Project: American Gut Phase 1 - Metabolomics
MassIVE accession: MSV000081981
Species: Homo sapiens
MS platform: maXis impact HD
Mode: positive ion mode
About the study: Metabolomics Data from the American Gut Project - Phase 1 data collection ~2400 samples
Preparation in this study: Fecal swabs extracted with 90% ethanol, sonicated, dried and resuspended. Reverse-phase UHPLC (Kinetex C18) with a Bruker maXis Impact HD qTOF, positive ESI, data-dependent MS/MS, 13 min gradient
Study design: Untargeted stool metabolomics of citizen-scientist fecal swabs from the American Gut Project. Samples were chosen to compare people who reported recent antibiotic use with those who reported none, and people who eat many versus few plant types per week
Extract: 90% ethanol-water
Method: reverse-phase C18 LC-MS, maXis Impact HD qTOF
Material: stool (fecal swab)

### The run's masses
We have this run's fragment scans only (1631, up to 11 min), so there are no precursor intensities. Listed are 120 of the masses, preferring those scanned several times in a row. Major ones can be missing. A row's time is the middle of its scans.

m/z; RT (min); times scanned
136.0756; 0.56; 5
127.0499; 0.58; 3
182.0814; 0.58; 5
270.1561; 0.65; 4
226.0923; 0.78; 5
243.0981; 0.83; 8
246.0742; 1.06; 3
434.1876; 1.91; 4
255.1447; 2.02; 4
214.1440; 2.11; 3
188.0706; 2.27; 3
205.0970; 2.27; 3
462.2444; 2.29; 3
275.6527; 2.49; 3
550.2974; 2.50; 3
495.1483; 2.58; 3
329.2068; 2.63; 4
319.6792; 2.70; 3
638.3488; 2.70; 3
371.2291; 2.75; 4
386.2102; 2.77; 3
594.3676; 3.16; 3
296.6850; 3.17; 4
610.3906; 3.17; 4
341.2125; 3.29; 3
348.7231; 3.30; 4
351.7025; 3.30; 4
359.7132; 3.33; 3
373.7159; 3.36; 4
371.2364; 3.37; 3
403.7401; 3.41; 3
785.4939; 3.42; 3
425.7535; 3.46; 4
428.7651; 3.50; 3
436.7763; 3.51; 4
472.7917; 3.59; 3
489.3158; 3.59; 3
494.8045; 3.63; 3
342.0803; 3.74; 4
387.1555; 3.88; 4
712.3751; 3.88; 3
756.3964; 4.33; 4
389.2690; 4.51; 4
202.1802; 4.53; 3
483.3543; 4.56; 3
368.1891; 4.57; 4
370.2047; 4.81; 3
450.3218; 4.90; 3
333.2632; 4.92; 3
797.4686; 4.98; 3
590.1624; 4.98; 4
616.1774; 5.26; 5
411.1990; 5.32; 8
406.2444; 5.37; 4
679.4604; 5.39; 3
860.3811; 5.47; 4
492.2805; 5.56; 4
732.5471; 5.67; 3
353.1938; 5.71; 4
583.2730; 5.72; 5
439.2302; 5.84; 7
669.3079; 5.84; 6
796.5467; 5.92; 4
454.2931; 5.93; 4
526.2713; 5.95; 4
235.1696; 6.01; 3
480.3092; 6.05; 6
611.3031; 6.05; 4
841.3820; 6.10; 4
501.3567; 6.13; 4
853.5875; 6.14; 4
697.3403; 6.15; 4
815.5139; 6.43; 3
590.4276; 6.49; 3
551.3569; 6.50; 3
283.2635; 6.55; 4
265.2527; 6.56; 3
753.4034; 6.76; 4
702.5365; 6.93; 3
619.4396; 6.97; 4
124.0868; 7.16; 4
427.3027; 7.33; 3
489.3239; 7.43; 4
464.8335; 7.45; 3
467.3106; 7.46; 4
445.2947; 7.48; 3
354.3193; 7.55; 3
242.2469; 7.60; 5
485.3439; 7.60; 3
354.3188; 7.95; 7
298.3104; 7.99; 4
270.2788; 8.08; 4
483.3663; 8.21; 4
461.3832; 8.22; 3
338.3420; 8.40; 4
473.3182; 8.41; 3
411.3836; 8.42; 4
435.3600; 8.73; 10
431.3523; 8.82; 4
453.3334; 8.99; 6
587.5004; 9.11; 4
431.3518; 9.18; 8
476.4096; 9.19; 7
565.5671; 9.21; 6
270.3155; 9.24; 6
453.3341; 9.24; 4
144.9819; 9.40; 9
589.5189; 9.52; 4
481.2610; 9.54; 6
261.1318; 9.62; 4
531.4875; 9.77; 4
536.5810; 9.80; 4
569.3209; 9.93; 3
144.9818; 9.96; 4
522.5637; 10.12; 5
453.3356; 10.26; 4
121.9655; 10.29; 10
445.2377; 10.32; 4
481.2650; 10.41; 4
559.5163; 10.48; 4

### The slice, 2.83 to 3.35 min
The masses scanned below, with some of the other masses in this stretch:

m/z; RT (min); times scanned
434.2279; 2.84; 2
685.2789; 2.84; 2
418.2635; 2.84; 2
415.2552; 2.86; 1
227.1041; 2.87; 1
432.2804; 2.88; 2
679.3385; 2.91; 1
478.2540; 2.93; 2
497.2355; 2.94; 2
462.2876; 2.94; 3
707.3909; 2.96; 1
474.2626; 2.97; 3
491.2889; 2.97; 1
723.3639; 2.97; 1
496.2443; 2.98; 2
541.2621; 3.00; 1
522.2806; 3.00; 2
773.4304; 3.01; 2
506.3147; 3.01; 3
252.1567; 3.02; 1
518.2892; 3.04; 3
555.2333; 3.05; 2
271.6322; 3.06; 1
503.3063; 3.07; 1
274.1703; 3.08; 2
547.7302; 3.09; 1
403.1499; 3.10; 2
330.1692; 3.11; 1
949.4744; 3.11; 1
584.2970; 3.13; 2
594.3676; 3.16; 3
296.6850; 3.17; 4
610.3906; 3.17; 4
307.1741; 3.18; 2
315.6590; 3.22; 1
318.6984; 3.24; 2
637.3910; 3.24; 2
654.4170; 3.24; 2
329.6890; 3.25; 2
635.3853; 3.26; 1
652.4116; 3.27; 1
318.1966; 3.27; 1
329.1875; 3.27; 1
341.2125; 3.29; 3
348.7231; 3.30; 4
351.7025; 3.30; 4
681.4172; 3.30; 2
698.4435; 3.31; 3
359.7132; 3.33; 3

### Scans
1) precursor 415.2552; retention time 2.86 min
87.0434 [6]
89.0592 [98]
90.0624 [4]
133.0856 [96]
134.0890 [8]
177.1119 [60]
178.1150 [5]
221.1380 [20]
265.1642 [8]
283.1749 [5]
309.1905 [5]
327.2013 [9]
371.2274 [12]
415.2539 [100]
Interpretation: Putatively Nonaethylene glycol (C18H38O10, [M+H]+): OCCOCCOCCOCCOCCOCCOCCOCCOCCO Regioisomers cannot be ruled out by MS2. Class: Organic oxygen compounds > Organooxygen compounds.
Peak assignments: 87.0434: C4H7O2+ | 89.0592: C4H9O2+ | 133.0856: C6H13O3+ | 177.1119: C8H17O4+ | 221.1380: C10H21O5+ | 265.1642: C12H25O6+ | 283.1749: C12H27O7+ | 309.1905: C14H29O7+ | 327.2013: C14H31O8+ (loss of C4H8O2) | 371.2274: C16H35O9+ (loss of C2H4O) | 415.2539: precursor

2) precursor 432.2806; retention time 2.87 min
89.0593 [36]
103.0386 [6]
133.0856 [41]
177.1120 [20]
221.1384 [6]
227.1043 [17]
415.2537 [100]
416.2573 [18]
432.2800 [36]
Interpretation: Comes out with scan 1, and together they fit one molecule, C18H38O10, as [M+H]+ there and [M+NH4]+ here. [M+NH4]+ of C18H38O10, probably Nonaethylene glycol, OCCOCCOCCOCCOCCOCCOCCOCCOCCO. (p = 0.87). Likely class: Organooxygen compounds.
Structure candidates for C18H38O10 [M+NH4]+, most likely first: Nonaethylene glycol, OCCOCCOCCOCCOCCOCCOCCOCCOCCO 0.87 | something else 0.13
Peak assignments: 89.0593: C4H9O2+ | 103.0386: C4H7O3+ | 133.0856: C6H13O3+ | 177.1120: C8H17O4+ | 221.1384: C10H21O5+ | 415.2537: C18H39O10+ (loss of NH3) | 432.2800: precursor

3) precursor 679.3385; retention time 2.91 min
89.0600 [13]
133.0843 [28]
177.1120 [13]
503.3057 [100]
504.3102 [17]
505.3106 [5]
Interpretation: Losses from the precursor: C6H8O6 to 503.3057. Fragments with one fitting formula: 89.0600 C4H9O2+.

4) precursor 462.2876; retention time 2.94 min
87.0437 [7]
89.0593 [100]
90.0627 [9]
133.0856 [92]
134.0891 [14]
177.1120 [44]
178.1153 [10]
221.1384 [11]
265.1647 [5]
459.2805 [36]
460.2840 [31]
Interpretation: Fragments with one fitting formula: 89.0593 C4H9O2+, 87.0437 C4H7O2+.

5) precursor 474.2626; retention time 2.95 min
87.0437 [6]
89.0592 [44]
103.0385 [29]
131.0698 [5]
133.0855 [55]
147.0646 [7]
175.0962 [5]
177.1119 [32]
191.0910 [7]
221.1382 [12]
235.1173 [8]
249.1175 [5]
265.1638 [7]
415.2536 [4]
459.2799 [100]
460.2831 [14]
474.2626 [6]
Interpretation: Fragments with one fitting formula: 103.0385 C4H7O3+, 89.0592 C4H9O2+, 87.0437 C4H7O2+.

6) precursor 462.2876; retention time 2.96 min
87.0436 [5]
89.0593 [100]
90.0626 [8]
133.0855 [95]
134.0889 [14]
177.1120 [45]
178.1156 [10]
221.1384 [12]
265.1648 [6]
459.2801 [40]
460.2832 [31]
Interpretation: Fragments with one fitting formula: 89.0593 C4H9O2+, 87.0436 C4H7O2+.

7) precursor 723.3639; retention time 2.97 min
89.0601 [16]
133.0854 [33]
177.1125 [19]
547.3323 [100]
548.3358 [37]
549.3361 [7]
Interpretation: Likely formula C30H58O19 ([M+H]+, ion C30H59O19+). (p = 0.84). Likely class: Organooxygen compounds.
Structure candidates for C30H58O19 [M+H]+, most likely first: O=C(O)C1OC(OCCOCCOCCOCCOCCOCCOCCOCCOCCOCCOCCOCCO)C(O)C(O)C1O (in silico) 0.17 | something else 0.83
Peak assignments: 89.0601: C4H9O2+ | 133.0854: C6H13O3+ | 177.1125: C8H17O4+ | 547.3323: C24H51O13+

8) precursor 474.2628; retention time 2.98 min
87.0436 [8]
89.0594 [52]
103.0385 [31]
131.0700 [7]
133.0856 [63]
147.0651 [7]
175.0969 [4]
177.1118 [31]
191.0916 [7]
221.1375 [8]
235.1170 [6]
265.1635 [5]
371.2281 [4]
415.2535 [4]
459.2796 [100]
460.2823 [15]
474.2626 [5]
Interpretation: Fragments with one fitting formula: 103.0385 C4H7O3+, 89.0594 C4H9O2+, 87.0436 C4H7O2+.

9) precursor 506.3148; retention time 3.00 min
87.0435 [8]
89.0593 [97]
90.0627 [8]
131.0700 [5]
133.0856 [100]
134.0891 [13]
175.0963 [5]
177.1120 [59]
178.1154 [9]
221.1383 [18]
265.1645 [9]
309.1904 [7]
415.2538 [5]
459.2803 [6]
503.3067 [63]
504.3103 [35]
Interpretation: Fragments with one fitting formula: 89.0593 C4H9O2+, 87.0435 C4H7O2+.

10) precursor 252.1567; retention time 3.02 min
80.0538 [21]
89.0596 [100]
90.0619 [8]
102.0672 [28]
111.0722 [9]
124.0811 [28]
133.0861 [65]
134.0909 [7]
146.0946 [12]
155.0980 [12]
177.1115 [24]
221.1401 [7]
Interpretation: Fragments with one fitting formula: 133.0861 C6H13O3+, 89.0596 C4H9O2+.

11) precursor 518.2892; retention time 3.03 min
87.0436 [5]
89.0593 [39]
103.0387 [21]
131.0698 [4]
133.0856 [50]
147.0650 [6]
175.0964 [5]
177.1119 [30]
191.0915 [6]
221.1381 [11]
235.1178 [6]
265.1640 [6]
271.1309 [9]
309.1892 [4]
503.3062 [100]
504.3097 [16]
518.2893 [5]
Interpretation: Fragments with one fitting formula: 103.0387 C4H7O3+, 89.0593 C4H9O2+, 87.0436 C4H7O2+.

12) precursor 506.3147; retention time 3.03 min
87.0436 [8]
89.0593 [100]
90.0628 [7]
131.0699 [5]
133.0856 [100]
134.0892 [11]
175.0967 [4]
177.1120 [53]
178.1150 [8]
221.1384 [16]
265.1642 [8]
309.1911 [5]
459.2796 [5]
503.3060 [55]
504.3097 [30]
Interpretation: Fragments with one fitting formula: 89.0593 C4H9O2+, 87.0436 C4H7O2+.

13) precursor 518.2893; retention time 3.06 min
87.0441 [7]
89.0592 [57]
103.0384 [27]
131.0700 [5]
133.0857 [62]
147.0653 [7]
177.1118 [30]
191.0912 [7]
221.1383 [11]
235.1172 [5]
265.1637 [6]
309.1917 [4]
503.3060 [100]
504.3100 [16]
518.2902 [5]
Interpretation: Fragments with one fitting formula: 103.0384 C4H7O3+, 89.0592 C4H9O2+, 87.0441 C4H7O2+.

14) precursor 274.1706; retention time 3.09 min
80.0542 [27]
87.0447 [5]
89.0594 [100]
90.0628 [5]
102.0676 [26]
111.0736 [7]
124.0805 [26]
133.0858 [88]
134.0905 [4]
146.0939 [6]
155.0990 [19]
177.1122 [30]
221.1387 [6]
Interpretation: Not annotated.

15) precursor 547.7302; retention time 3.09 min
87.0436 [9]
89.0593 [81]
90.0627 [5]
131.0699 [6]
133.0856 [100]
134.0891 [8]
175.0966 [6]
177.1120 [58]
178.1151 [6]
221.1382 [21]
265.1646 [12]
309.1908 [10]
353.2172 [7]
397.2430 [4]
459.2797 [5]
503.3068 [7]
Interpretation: Fragments with one fitting formula: 89.0593 C4H9O2+, 87.0436 C4H7O2+.

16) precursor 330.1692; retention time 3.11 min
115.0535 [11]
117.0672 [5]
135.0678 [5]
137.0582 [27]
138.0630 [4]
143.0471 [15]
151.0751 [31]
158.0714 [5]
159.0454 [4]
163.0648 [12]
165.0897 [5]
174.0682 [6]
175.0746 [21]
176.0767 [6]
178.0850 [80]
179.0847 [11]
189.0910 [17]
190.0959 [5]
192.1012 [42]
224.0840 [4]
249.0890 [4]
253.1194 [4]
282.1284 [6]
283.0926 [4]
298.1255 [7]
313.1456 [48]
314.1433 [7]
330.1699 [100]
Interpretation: Likely formula C19H23NO4 ([M+H]+, ion C19H24NO4+). (p = 0.95). Likely class: Isoquinolines and derivatives.
Structure candidates for C19H23NO4 [M+H]+, most likely first: COc1cc2c(cc1O)C(Cc1ccc(OC)c(OC)c1)NCC2 0.16 | COc1cc2c(cc1O)CCNC2Cc1ccc(OC)c(OC)c1 (in silico) 0.07 | something else 0.77
Peak assignments: 115.0535: C9H7+ | 151.0751: C9H11O2+ | 165.0897: C10H13O2+ | 175.0746: C11H11O2+ | 178.0850: C10H12NO2+ | 179.0847: C14H11+ | 189.0910: C12H13O2+ | 192.1012: C11H14NO2+ | 249.0890: C17H13O2+ | 330.1699: precursor

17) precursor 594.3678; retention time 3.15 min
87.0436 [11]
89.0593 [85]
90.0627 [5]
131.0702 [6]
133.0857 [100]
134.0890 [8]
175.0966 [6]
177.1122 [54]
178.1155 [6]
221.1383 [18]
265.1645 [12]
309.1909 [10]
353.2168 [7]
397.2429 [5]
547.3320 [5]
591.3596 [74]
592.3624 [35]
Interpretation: Likely formula C25H52O14 ([M+NH4]+, ion C25H56NO14+). (p = 0.89). Likely class: Organooxygen compounds.
Structure candidates for C25H52O14 [M+NH4]+, most likely first: OCCOCCOCCOCCOCCOCCOCCOCCOCCOCCOCCOCCOCO (in silico) 0.08 | OCCOCCOCCOCCOCCOCCOCCOCCOCCOCCOCCOCC(O)CO (in silico) 0.05 | something else 0.87
Peak assignments: 87.0436: C4H7O2+ | 89.0593: C4H9O2+ | 131.0702: C6H11O3+ | 133.0857: C6H13O3+ | 175.0966: C8H15O4+ | 177.1122: C8H17O4+ | 221.1383: C10H21O5+ | 265.1645: C12H25O6+ | 309.1909: C14H29O7+ | 547.3320: C24H51O13+ (loss of CH5NO)

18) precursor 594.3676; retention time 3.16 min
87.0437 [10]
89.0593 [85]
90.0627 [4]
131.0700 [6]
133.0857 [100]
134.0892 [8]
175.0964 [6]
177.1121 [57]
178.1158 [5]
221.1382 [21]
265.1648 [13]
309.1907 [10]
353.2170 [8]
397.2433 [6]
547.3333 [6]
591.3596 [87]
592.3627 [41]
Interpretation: Likely formula C25H52O14 ([M+NH4]+, ion C25H56NO14+). (p = 0.89). Likely class: Organooxygen compounds.
Structure candidates for C25H52O14 [M+NH4]+, most likely first: OCCOCCOCCOCCOCCOCCOCCOCCOCCOCCOCCOCCOCO (in silico) 0.08 | OCCOCCOCCOCCOCCOCCOCCOCCOCCOCCOCCOCC(O)CO (in silico) 0.05 | something else 0.87
Peak assignments: 87.0437: C4H7O2+ | 89.0593: C4H9O2+ | 131.0700: C6H11O3+ | 133.0857: C6H13O3+ | 175.0964: C8H15O4+ | 177.1121: C8H17O4+ | 221.1382: C10H21O5+ | 265.1648: C12H25O6+ | 309.1907: C14H29O7+ | 547.3333: C24H51O13+ (loss of CH5NO)

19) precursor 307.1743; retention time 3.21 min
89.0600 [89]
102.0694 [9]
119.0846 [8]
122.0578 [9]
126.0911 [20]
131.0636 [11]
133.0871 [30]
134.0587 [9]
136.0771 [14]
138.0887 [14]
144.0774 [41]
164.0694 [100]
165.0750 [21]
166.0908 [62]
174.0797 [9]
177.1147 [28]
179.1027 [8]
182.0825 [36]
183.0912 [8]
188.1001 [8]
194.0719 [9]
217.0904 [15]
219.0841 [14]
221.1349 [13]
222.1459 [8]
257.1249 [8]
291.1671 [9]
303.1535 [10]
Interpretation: Fragments with one fitting formula: 89.0600 C4H9O2+.

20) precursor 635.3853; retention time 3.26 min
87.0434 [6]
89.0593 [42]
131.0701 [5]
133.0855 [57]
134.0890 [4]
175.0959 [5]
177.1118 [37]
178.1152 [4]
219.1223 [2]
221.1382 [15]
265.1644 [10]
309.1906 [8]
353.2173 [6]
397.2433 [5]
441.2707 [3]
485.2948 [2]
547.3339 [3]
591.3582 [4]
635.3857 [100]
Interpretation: Ion formula C28H59O15+; adduct and structure open. (p = 0.99). Likely class: Organooxygen compounds.
Peak assignments: 87.0434: C4H7O2+ | 89.0593: C4H9O2+ | 131.0701: C6H11O3+ | 133.0855: C6H13O3+ | 175.0959: C8H15O4+ | 177.1118: C8H17O4+ | 219.1223: C10H19O5+ | 221.1382: C10H21O5+ | 265.1644: C12H25O6+ | 309.1906: C14H29O7+ | 353.2173: C16H33O8+ | 397.2433: C18H37O9+ | 441.2707: C20H41O10+ | 485.2948: C22H45O11+ | 547.3339: C24H51O13+ (loss of C4H8O2) | 591.3582: C26H55O14+ (loss of C2H4O) | 635.3857: precursor

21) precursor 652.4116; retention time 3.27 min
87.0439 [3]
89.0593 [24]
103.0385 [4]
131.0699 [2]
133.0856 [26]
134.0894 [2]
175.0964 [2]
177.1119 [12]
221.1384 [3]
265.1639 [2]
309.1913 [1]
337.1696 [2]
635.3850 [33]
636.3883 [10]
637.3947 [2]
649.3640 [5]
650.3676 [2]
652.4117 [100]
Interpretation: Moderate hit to HO-PEG14-OH, OCCOCCOCCOCCOCCOCCOCCOCCOCCOCCOCCOCCOCCOCCO; C28H58O15 as [M+NH4]+. The formula is firmer than the structure.
Peak assignments: 87.0439: C4H7O2+ | 89.0593: C4H9O2+ | 131.0699: C6H11O3+ | 133.0856: C6H13O3+ | 175.0964: C8H15O4+ | 177.1119: C8H17O4+ | 221.1384: C10H21O5+ | 635.3850: C28H59O15+ (loss of NH3) | 652.4117: precursor

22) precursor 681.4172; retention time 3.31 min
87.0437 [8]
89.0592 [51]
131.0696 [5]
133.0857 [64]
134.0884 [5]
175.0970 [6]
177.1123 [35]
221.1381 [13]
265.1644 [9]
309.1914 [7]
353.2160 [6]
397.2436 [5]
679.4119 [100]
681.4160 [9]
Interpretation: Fragments with one fitting formula: 89.0592 C4H9O2+, 87.0437 C4H7O2+.

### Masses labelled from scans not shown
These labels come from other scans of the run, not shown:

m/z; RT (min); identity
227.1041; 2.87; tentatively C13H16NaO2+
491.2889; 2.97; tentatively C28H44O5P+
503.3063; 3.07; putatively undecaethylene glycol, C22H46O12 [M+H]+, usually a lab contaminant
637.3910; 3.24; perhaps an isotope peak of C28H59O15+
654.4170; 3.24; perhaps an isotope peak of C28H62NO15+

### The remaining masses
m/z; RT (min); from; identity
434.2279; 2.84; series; likely an ethoxylated polymer, in a series with steps of C2H4O
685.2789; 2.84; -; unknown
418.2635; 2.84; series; likely an ethoxylated polymer, in a series with steps of C2H4O
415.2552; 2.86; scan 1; putatively Nonaethylene glycol, C18H38O10 [M+H]+, usually a lab contaminant
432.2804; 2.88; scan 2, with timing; probably [M+NH4]+ of the molecule that gives 415.2552 (putatively Nonaethylene glycol), usually a lab contaminant
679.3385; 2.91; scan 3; unknown
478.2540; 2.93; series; likely an ethoxylated polymer, in a series with steps of C2H4O
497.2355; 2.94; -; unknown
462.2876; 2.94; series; likely an ethoxylated polymer, in a series with steps of C2H4O
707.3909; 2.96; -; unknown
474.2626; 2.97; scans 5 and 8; unknown
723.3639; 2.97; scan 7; probably C30H58O19 [M+H]+
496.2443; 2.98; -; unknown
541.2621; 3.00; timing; probably [M+K]+ of the molecule that gives 503.3063 (putatively undecaethylene glycol), usually a lab contaminant
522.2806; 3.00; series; likely an ethoxylated polymer, in a series with steps of C2H4O
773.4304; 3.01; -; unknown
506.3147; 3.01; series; likely an ethoxylated polymer, in a series with steps of C2H4O
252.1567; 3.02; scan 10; unknown
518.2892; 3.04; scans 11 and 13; unknown
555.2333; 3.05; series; likely an ethoxylated polymer, in a series with steps of C2H4O
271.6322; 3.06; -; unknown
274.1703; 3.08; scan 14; unknown
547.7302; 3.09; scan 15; unknown
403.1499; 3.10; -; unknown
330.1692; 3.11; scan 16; probably C19H23NO4 [M+H]+
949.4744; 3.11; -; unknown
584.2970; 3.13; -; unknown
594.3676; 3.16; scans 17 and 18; probably C25H52O14 [M+NH4]+, in a PEG-type series, so probably a contaminant
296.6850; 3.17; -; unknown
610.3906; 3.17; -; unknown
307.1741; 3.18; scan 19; unknown
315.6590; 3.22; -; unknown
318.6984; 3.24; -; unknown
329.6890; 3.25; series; likely an ethoxylated polymer, in a series with steps of C2H4O
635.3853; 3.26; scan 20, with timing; probably [M+H]+ of the molecule that gives 652.4116 (tentatively HO-PEG14-OH or an isomer), usually a lab contaminant
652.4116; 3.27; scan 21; tentatively HO-PEG14-OH or an isomer, C28H58O15 [M+NH4]+, usually a lab contaminant
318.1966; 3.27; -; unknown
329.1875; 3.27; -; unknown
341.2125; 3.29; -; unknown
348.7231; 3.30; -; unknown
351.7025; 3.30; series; likely an ethoxylated polymer, in a series with steps of C2H4O
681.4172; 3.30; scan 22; unknown
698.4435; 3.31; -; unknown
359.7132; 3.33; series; likely an ethoxylated polymer, in a series with steps of C2H4O

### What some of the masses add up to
- At 2.86 min, 2 masses probably come from one molecule, putatively Nonaethylene glycol (C18H38O10), usually a lab contaminant: 415.2552 [M+H]+ and 432.2804 [M+NH4]+.
- At 3.07 min, 2 masses probably come from one molecule, putatively undecaethylene glycol (C22H46O12), usually a lab contaminant: 503.3063 [M+H]+ and 541.2621 [M+K]+.
- At 3.27 min, 2 masses probably come from one molecule, tentatively HO-PEG14-OH or an isomer (C28H58O15), usually a lab contaminant: 652.4116 [M+NH4]+ and 635.3853 [M+H]+.